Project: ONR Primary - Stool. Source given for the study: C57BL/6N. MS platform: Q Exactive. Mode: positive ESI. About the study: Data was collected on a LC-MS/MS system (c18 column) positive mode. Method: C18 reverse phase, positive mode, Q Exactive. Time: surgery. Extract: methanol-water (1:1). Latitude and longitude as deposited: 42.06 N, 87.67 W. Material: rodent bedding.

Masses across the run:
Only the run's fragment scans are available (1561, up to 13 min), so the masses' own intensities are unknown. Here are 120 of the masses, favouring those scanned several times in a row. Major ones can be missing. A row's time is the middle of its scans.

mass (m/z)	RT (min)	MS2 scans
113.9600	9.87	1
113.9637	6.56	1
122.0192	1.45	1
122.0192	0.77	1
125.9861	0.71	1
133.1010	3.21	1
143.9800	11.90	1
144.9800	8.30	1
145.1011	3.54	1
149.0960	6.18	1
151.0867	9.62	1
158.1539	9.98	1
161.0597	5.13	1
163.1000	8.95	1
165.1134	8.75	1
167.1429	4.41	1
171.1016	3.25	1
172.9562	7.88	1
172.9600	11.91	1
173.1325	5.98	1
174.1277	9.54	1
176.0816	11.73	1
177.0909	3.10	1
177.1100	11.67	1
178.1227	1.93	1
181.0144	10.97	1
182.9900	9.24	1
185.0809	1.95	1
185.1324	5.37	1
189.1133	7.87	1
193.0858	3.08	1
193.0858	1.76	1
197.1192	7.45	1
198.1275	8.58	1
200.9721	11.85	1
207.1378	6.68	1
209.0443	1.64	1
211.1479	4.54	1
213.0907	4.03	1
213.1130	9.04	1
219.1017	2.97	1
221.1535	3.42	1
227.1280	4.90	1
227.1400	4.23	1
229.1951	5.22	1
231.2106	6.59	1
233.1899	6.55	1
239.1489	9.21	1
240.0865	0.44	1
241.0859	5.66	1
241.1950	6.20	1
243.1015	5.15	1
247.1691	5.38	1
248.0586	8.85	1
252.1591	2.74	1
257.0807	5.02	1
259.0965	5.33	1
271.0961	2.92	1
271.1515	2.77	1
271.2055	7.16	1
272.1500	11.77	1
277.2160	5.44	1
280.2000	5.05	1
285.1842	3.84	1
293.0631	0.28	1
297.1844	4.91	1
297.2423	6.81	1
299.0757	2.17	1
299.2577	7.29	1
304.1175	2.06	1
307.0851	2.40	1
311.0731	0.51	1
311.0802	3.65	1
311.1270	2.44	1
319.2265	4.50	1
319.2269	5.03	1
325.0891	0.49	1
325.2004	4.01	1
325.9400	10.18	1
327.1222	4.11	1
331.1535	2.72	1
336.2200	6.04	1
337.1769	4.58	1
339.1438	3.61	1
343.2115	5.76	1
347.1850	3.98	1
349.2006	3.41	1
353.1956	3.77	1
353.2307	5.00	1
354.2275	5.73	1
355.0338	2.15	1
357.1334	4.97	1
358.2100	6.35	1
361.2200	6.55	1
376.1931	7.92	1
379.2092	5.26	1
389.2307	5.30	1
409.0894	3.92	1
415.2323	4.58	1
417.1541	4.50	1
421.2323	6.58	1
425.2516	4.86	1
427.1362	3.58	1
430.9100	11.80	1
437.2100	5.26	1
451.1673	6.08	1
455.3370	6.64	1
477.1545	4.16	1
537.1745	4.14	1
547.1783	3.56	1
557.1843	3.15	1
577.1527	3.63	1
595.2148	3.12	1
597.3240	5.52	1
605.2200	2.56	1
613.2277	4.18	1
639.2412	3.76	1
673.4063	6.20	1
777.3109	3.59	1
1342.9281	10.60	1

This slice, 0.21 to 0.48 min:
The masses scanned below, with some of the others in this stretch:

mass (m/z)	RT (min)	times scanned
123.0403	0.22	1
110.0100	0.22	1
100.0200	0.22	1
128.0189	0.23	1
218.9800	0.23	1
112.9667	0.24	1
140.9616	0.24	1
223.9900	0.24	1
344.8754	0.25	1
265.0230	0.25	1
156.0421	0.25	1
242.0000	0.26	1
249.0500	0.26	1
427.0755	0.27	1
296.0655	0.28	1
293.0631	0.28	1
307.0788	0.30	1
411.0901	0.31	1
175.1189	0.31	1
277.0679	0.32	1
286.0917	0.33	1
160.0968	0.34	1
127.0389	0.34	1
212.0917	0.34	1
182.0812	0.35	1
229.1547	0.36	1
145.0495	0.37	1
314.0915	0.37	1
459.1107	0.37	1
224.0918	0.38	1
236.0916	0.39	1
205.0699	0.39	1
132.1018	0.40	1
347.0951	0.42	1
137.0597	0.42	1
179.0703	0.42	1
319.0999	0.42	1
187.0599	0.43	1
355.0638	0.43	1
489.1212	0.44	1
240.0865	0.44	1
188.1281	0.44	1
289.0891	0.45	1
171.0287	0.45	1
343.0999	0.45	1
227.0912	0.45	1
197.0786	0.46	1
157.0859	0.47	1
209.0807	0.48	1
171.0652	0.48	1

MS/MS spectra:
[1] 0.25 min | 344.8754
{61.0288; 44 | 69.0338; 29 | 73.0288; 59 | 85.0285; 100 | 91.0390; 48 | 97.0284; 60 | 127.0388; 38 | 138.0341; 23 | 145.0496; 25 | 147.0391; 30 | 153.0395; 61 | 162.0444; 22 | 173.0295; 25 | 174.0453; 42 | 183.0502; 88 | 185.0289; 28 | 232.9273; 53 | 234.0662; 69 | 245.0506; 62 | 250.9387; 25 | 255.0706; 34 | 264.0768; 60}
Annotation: Likely inorganic or metal-containing ion. A better scan would help confirm this.

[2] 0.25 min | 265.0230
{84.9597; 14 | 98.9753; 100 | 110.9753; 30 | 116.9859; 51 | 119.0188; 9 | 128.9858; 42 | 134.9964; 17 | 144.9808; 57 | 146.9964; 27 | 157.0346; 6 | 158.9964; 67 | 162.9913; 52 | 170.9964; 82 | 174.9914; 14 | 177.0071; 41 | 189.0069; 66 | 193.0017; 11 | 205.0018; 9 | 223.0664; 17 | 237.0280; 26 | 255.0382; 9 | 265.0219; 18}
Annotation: Likely calcium adduct ion: CaC7H13O8+.

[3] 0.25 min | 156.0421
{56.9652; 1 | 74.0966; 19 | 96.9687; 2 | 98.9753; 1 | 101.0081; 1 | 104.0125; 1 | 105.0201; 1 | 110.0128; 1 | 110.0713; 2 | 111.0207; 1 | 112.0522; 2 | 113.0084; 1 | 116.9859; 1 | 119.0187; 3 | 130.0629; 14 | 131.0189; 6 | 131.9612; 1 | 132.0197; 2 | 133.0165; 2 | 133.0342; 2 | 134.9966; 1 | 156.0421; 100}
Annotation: Likely inorganic or metal-containing ion. A better scan would help confirm this.

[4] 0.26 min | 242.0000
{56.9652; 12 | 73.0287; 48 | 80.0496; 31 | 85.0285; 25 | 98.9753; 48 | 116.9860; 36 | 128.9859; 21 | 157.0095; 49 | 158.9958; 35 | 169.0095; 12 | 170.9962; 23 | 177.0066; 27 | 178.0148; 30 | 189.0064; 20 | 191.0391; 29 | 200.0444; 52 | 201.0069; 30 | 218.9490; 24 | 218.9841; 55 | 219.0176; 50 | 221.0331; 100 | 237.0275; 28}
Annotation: Likely inorganic or metal-containing ion. A better scan would help confirm this.

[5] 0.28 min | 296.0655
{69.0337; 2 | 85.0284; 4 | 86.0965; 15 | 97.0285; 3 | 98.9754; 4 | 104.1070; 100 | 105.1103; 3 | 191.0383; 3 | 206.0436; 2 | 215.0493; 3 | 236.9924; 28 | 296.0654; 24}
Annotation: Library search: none. Formula candidates: C11H16NNaO5P+, score 0.22. Losses from the precursor: C3H9N to 236.9924. By mass alone: 104.1070 C5H14NO+, 86.0965 C5H12N+. Often a marker: 104.1070 (choline), 86.0965 (leucine or isoleucine immonium); isomers are possible.

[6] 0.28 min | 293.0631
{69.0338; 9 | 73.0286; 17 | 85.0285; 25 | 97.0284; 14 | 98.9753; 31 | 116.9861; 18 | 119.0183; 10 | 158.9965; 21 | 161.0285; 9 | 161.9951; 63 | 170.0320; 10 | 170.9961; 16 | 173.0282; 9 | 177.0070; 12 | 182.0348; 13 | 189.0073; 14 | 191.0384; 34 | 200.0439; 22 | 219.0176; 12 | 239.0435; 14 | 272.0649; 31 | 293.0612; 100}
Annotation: Likely metal adduct ion.

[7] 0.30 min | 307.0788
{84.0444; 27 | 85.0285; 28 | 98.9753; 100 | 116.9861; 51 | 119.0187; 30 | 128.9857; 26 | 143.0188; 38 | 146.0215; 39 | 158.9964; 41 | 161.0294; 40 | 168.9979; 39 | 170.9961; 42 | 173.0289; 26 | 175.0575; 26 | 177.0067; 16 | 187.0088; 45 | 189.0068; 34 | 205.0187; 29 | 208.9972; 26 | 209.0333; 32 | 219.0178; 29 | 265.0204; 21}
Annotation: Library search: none. No formula scored well. By mass alone: 85.0285 C4H5O2+, 84.0444 C4H6NO+. Often a marker: 84.0444 (glutamate or glutamine fragment); isomers are possible.

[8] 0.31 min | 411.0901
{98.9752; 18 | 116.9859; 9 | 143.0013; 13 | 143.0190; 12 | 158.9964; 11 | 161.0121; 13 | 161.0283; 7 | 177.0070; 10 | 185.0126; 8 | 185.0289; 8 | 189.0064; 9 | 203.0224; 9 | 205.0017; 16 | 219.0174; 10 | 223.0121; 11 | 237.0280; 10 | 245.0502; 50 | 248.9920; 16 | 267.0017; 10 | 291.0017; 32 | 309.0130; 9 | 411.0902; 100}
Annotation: Likely metal adduct ion.

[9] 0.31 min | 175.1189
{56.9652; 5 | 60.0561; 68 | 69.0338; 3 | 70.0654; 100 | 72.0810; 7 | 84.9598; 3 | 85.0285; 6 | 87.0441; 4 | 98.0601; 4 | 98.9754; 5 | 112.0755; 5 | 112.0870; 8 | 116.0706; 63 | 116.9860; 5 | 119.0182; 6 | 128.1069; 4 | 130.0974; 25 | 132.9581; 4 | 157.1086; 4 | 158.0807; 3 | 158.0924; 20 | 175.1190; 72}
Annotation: C6H14N4O2, [M+H]+: Arginine or an isomer (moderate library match). N=C(N)NCCCC(N)C(=O)O.
Peaks: 175.1190 = C6H15N4O2+ precursor; 158.0924 = C6H12N3O2+ (NH3 lost); 157.1086 = C6H13N4O+ (H2O lost); 130.0974 = C5H12N3O+ (CH3NO lost); 116.0706 = C5H10NO2+ (CH5N3 lost); 112.0870 = C5H10N3+ (CH5NO2 lost); 72.0810 = C4H10N+; 70.0654 = C4H8N+

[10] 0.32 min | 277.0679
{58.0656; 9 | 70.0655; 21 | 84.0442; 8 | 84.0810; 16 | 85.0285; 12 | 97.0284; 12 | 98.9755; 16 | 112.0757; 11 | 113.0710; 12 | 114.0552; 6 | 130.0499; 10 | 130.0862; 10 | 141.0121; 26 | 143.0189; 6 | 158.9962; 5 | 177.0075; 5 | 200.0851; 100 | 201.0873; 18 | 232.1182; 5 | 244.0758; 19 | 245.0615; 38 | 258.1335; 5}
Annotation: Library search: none. No formula scored well. By mass alone: 130.0862 C6H12NO2+, 130.0499 C5H8NO3+, 114.0552 C5H8NO2+, 113.0710 C5H9N2O+, 112.0757 C6H10NO+, 97.0284 C5H5O2+, 85.0285 C4H5O2+, 84.0810 C5H10N+, 84.0442 C4H6NO+, 70.0655 C4H8N+, 58.0656 C3H8N+. Often a marker: 84.0810 (lysine or pipecolate immonium), 70.0655 (proline immonium); isomers are possible.

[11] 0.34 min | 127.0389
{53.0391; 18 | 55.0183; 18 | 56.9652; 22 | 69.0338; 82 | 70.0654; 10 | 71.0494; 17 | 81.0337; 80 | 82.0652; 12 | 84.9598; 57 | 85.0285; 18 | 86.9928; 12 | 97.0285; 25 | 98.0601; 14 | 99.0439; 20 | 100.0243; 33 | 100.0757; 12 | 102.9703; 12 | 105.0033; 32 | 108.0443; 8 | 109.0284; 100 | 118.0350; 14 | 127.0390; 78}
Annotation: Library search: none. No formula scored well. Losses from the precursor: H2O to 109.0284, CO to 99.0439, CH2O to 97.0285, CH2O2 to 81.0337. By mass alone: 109.0284 C6H5O2+, 99.0439 C5H7O2+, 97.0285 C5H5O2+, 85.0285 C4H5O2+, 81.0337 C5H5O+, 71.0494 C4H7O+, 69.0338 C4H5O+, 55.0183 C3H3O+, 53.0391 C4H5+.

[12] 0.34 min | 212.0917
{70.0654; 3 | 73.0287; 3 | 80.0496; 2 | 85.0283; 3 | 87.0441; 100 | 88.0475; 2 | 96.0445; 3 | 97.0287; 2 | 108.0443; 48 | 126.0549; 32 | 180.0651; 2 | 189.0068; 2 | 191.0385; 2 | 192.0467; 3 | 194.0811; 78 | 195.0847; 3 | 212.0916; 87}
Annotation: Ion formula C10H14NO4+; adduct and structure open.
Peaks: 212.0916 = C10H14NO4+ precursor; 194.0811 = C10H12NO3+ (H2O lost); 126.0549 = C6H8NO2+ (C4H6O2 lost); 108.0443 = C6H6NO+; 87.0441 = C4H7O2+
Ranked candidates for C10H13NO4 [M+H]+: 4-[2-formyl-5-(hydroxymethyl)pyrrol-1-yl]butanoic acid, O=Cc1ccc(CO)n1CCCC(=O)O 16%; 4-[5-hydroxy-2-(hydroxymethyl)pyridin-1-ium-1-yl]butanoate, O=C([O-])CCC[n+]1cc(O)ccc1CO 8%; 4-(3-hydroxy-2-methyl-4-oxo-1-pyridinyl)butanoic acid, Cc1c(O)c(=O)ccn1CCCC(=O)O 3%; other 73%

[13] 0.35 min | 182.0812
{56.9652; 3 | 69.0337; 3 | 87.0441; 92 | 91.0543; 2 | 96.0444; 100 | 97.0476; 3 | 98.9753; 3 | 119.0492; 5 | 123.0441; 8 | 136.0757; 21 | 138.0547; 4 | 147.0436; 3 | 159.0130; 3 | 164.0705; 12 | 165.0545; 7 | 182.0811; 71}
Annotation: Ion formula C9H12NO3+; adduct and structure open.
Peaks: 182.0811 = C9H12NO3+ precursor; 165.0545 = C9H9O3+ (NH3 lost); 164.0705 = C9H10NO2+ (H2O lost); 138.0547 = C7H8NO2+ (C2H4O lost); 136.0757 = C8H10NO+ (CH2O2 lost); 123.0441 = C7H7O2+ (C2H5NO lost); 119.0492 = C8H7O+ (CH5NO2 lost); 96.0444 = C5H6NO+ (C4H6O2 lost); 87.0441 = C4H7O2+ (C5H5NO lost)
Ranked candidates for C9H11NO3 [M+H]+: 4-(4-oxo-1-pyridinyl)butanoic acid, O=C(O)CCCn1ccc(=O)cc1 6%; 4-(2-oxo-1-pyridinyl)butanoic acid, O=C(O)CCCn1ccccc1=O 4%; O=C([O-])CCC[n+]1cccc(O)c1 (in silico) 4%; other 86%

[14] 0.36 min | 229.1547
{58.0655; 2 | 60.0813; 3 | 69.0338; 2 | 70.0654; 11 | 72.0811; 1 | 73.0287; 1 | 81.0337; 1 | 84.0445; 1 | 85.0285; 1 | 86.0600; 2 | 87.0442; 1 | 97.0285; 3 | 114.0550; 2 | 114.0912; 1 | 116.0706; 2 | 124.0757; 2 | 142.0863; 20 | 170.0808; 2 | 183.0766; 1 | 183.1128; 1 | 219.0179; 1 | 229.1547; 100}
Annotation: [M]+ of C11H21N2O3; best candidate, uncertain: Tmap, CC(C(=O)N1CCCC1C(=O)[O-])[N+](C)(C)C. Likely class: Carboxylic acids and derivatives.
Peaks: 229.1547 = C11H21N2O3+ precursor; 183.1128 = C9H15N2O2+ (C2H6O lost); 170.0808 = C8H12NO3+ (C3H9N lost); 142.0863 = C7H12NO2+ (C4H9NO lost); 124.0757 = C7H10NO+; 116.0706 = C5H10NO2+; 114.0550 = C5H8NO2+; 97.0285 = C5H5O2+; 86.0600 = C4H8NO+; 85.0285 = C4H5O2+; 72.0811 = C4H10N+; 70.0654 = C4H8N+; 69.0338 = C4H5O+; 60.0813 = C3H10N+; 58.0655 = C3H8N+
Ranked candidates for C11H20N2O3 [M]+: Tmap, CC(C(=O)N1CCCC1C(=O)[O-])[N+](C)(C)C 68%; other 32%

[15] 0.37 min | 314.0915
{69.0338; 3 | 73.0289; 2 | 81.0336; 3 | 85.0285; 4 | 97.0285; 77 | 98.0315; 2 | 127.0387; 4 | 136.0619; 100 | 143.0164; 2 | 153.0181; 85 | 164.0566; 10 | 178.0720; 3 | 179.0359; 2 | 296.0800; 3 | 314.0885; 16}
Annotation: Tentatively 5'-Deoxy-5'-(methylsulfinyl)adenosine, C[S+]([O-])CC1OC(n2cnc3c(N)ncnc32)C(O)C1O or a related isomer (C11H15N5O4S, [M+H]+).
Peaks: 314.0885 = C11H16N5O4S+ precursor; 164.0566 = C6H6N5O+; 153.0181 = C7H5O4+; 136.0619 = C5H6N5+; 97.0285 = C5H5O2+
Ranked candidates for C11H15N5O4S [M+H]+: 5'-Deoxy-5'-(methylsulfinyl)adenosine, C[S+]([O-])CC1OC(n2cnc3c(N)ncnc32)C(O)C1O 15%; other 85%

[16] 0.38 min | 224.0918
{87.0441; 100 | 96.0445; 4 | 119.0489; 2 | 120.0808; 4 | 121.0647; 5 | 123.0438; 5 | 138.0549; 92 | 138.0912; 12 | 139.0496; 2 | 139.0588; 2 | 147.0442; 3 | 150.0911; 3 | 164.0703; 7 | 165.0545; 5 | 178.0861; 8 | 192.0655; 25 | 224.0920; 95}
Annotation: Likely formula C11H13NO4 ([M+H]+, ion C11H14NO4+).
Peaks: 224.0920 = C11H14NO4+ precursor; 192.0655 = C10H10NO3+ (CH4O lost); 178.0861 = C10H12NO2+ (CH2O2 lost); 165.0545 = C9H9O3+ (C2H5NO lost); 164.0703 = C9H10NO2+ (C2H4O2 lost); 138.0912 = C8H12NO+ (C3H2O3 lost); 138.0549 = C7H8NO2+ (C4H6O2 lost); 123.0438 = C7H7O2+; 121.0647 = C8H9O+; 120.0808 = C8H10N+; 87.0441 = C4H7O2+

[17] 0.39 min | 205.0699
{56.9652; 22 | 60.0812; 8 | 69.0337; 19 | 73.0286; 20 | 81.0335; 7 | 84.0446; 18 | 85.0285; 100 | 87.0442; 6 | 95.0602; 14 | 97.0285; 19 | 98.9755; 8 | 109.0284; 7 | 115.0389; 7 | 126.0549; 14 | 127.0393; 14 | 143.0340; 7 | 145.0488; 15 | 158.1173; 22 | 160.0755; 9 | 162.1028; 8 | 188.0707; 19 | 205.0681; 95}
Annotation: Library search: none. No formula scored well. Losses from the precursor: C2H4O2 to 145.0488, C5H8O4 to 73.0286. By mass alone: 143.0340 C6H7O4+, 127.0393 C6H7O3+, 126.0549 C6H8NO2+, 115.0389 C5H7O3+, 97.0285 C5H5O2+, 95.0602 C5H7N2+, 87.0442 C4H7O2+, 85.0285 C4H5O2+, 84.0446 C4H6NO+, 81.0335 C5H5O+, 73.0286 C3H5O2+, 69.0337 C4H5O+. Often a marker: 85.0285 (the acylcarnitine marker), 84.0446 (glutamate or glutamine fragment); isomers are possible.

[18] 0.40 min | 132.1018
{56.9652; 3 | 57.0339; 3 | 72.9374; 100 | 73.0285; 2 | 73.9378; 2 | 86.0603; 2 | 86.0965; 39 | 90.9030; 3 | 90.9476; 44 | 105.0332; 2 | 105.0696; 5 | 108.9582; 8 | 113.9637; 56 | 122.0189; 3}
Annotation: Likely formula C6H13NO2 ([M+H]+, ion C6H14NO2+). Some main peaks are unassigned, so the spectrum may be mixed.

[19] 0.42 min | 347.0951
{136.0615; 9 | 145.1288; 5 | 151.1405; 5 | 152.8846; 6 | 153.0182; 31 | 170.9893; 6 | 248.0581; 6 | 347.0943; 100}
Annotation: Likely formula C12H20O10 ([M+Na]+, ion C12H20NaO10+). A better scan would help confirm this.
Peaks: 347.0943 = C12H20NaO10+ precursor; 170.9893 = C4H4NaO6+; 153.0182 = C7H5O4+

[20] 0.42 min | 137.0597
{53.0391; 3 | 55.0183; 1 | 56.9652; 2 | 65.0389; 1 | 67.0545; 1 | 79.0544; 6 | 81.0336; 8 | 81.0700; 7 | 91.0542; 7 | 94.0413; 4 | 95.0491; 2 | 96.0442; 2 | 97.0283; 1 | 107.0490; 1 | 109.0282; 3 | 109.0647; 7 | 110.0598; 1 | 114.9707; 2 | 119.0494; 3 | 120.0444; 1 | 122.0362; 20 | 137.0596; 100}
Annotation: Ion formula C8H9O2+; adduct and structure open.
Peaks: 137.0596 = C8H9O2+ precursor; 122.0362 = C7H6O2+•; 119.0494 = C8H7O+ (H2O lost); 109.0647 = C7H9O+ (CO lost); 109.0282 = C6H5O2+ (C2H4 lost); 107.0490 = C7H7O+ (CH2O lost); 95.0491 = C6H7O+ (C2H2O lost); 94.0413 = C6H6O+•; 91.0542 = C7H7+ (CH2O2 lost); 81.0700 = C6H9+ (C2O2 lost); 81.0336 = C5H5O+ (C3H4O lost); 79.0544 = C6H7+ (C2H2O2 lost); 67.0545 = C5H7+ (C3H2O2 lost); 55.0183 = C3H3O+ (C5H6O lost); 53.0391 = C4H5+ (C4H4O2 lost)

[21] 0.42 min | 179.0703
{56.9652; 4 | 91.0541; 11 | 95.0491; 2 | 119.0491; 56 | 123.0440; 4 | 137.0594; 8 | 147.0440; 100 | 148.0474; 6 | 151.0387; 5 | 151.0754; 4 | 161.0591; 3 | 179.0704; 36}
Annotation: [M+H]+ of C10H10O3; best candidate, uncertain: Methyl 4-hydroxycinnamate, COC(=O)C=Cc1ccc(O)cc1.
Peaks: 179.0704 = C10H11O3+ precursor; 151.0754 = C9H11O2+ (CO lost); 151.0387 = C8H7O3+ (C2H4 lost); 147.0440 = C9H7O2+ (CH4O lost); 137.0594 = C8H9O2+ (C2H2O lost); 119.0491 = C8H7O+ (C2H4O2 lost); 91.0541 = C7H7+ (C3H4O3 lost)
Ranked candidates for C10H10O3 [M+H]+: Methyl 4-hydroxycinnamate, COC(=O)C=Cc1ccc(O)cc1 64%; methyl (2E)-3-(3-hydroxyphenyl)acrylate, COC(=O)C=Cc1cccc(O)c1 4%; other 32%

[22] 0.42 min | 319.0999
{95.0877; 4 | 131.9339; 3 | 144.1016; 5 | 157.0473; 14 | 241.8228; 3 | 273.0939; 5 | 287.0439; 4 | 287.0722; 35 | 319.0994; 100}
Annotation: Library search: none. No formula scored well. Losses from the precursor: CH2O2 to 273.0939, C6H10O5 to 157.0473. By mass alone: 144.1016 C7H14NO2+.

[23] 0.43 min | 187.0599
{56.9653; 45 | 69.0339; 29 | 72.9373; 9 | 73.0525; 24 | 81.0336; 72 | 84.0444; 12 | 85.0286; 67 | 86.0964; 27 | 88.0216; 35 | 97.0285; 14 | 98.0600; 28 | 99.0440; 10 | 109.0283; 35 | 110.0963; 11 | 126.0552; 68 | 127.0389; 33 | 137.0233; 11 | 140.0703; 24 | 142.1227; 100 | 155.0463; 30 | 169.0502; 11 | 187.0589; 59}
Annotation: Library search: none. No formula scored well. Losses from the precursor: H2O to 169.0502, C2H4O2 to 127.0389. By mass alone: 127.0389 C6H7O3+, 126.0552 C6H8NO2+, 109.0283 C6H5O2+, 99.0440 C5H7O2+, 97.0285 C5H5O2+, 85.0286 C4H5O2+, 84.0444 C4H6NO+, 81.0336 C5H5O+, 69.0339 C4H5O+.

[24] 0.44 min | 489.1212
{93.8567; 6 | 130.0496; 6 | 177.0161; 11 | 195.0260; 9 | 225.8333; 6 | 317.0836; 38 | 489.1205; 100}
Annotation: Tentative composition C18H26NaO14+.
Peaks: 489.1205 = C18H26NaO14+ precursor; 317.0836 = C11H18NaO9+; 195.0260 = C7H8NaO5+; 177.0161 = C7H6NaO4+

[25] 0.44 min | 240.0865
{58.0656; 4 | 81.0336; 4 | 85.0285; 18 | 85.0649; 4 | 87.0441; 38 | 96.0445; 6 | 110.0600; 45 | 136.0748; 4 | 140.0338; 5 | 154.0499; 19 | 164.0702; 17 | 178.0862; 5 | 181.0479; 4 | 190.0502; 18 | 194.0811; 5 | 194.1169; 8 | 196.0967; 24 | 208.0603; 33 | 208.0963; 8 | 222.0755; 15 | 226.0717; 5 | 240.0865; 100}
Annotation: Ion formula C11H14NO5+; adduct and structure open.
Peaks: 240.0865 = C11H14NO5+ precursor; 226.0717 = C10H12NO5+ (CH2 lost); 222.0755 = C11H12NO4+ (H2O lost); 208.0603 = C10H10NO4+ (CH4O lost); 196.0967 = C10H14NO3+ (CO2 lost); 194.0811 = C10H12NO3+ (CH2O2 lost); 190.0502 = C10H8NO3+; 178.0862 = C10H12NO2+ (CH2O3 lost); 164.0702 = C9H10NO2+ (C2H4O3 lost); 154.0499 = C7H8NO3+ (C4H6O2 lost); 140.0338 = C6H6NO3+; 136.0748 = C8H10NO+; 110.0600 = C6H8NO+; 96.0445 = C5H6NO+; 87.0441 = C4H7O2+; 85.0649 = C5H9O+; 85.0285 = C4H5O2+; 81.0336 = C5H5O+; 58.0656 = C3H8N+

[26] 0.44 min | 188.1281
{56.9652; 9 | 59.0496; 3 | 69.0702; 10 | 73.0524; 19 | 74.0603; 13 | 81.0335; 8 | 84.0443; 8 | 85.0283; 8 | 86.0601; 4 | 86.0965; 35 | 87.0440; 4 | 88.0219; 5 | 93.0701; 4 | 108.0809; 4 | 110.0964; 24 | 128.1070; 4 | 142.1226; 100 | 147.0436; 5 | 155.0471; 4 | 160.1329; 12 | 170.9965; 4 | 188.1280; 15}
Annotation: Ion formula C9H18NO3+; adduct and structure open.
Peaks: 188.1280 = C9H18NO3+ precursor; 160.1329 = C8H18NO2+ (CO lost); 142.1226 = C8H16NO+ (CH2O2 lost); 110.0964 = C7H12N+ (C2H6O3 lost); 108.0809 = C7H10N+; 86.0965 = C5H12N+; 86.0601 = C4H8NO+; 85.0283 = C4H5O2+; 84.0443 = C4H6NO+; 81.0335 = C5H5O+; 74.0603 = C3H8NO+; 69.0702 = C5H9+
Ranked candidates for C9H19NO4 [M+H-H2O]+: CC(C)CC(NC(C)C(O)O)C(=O)O 15%; CCC(C)C(NC(C)C(O)O)C(=O)O 3%; other 82%

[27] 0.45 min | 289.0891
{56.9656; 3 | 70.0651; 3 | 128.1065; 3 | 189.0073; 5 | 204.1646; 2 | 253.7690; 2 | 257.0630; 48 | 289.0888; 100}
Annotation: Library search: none. Formula candidates: C16H17O3S+, score 0.09. Losses from the precursor: CH4O to 257.0630. By mass alone: 70.0651 C4H8N+.

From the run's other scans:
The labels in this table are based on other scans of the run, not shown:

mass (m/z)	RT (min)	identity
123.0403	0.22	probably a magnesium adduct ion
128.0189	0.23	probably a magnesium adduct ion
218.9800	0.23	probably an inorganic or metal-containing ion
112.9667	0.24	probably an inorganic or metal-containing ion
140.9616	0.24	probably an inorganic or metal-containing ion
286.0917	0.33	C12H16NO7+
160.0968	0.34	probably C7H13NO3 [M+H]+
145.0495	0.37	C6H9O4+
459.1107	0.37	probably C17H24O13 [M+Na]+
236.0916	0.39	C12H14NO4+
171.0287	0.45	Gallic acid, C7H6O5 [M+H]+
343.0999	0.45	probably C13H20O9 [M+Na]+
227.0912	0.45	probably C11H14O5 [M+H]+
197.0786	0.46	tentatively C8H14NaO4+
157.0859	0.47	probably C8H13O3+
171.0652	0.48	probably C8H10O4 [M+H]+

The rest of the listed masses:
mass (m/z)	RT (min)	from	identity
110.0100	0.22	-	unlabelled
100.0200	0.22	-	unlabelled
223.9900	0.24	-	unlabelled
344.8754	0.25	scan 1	probably an inorganic or metal-containing ion
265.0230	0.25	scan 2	probably a calcium adduct ion
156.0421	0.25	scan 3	probably an inorganic or metal-containing ion
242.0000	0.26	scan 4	probably an inorganic or metal-containing ion
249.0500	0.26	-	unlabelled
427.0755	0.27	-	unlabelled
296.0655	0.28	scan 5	unlabelled
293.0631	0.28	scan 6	probably a metal adduct ion
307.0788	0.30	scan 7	unlabelled
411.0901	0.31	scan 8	probably a metal adduct ion
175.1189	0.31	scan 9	tentatively Arginine or an isomer, C6H14N4O2 [M+H]+
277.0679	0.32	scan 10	unlabelled
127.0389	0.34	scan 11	unlabelled
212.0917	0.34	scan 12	C10H14NO4+
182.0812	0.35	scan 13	C9H12NO3+
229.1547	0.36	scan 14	tentatively Tmap, C11H21N2O3 [M]+
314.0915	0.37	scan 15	tentatively 5'-Deoxy-5'-(methylsulfinyl)adenosine or an isomer, C11H15N5O4S [M+H]+
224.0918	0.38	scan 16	probably C11H13NO4 [M+H]+
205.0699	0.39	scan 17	unlabelled
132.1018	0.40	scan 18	probably C6H13NO2 [M+H]+ (the spectrum may be mixed)
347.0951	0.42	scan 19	probably C12H20O10 [M+Na]+
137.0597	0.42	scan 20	C8H9O2+
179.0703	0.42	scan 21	tentatively Methyl 4-hydroxycinnamate, C10H10O3 [M+H]+
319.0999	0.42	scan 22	unlabelled
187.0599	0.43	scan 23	unlabelled
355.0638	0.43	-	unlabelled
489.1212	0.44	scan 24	tentatively C18H26NaO14+
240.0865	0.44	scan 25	C11H14NO5+
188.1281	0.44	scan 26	C9H18NO3+
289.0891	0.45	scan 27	unlabelled
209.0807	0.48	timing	probably [M+H-H2O]+ of the molecule that gives 227.0912 (C11H14O5)

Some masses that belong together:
- At 0.45 min, 2 masses probably come from one molecule, C11H14O5: 227.0912 [M+H]+ and 209.0807 [M+H-H2O]+.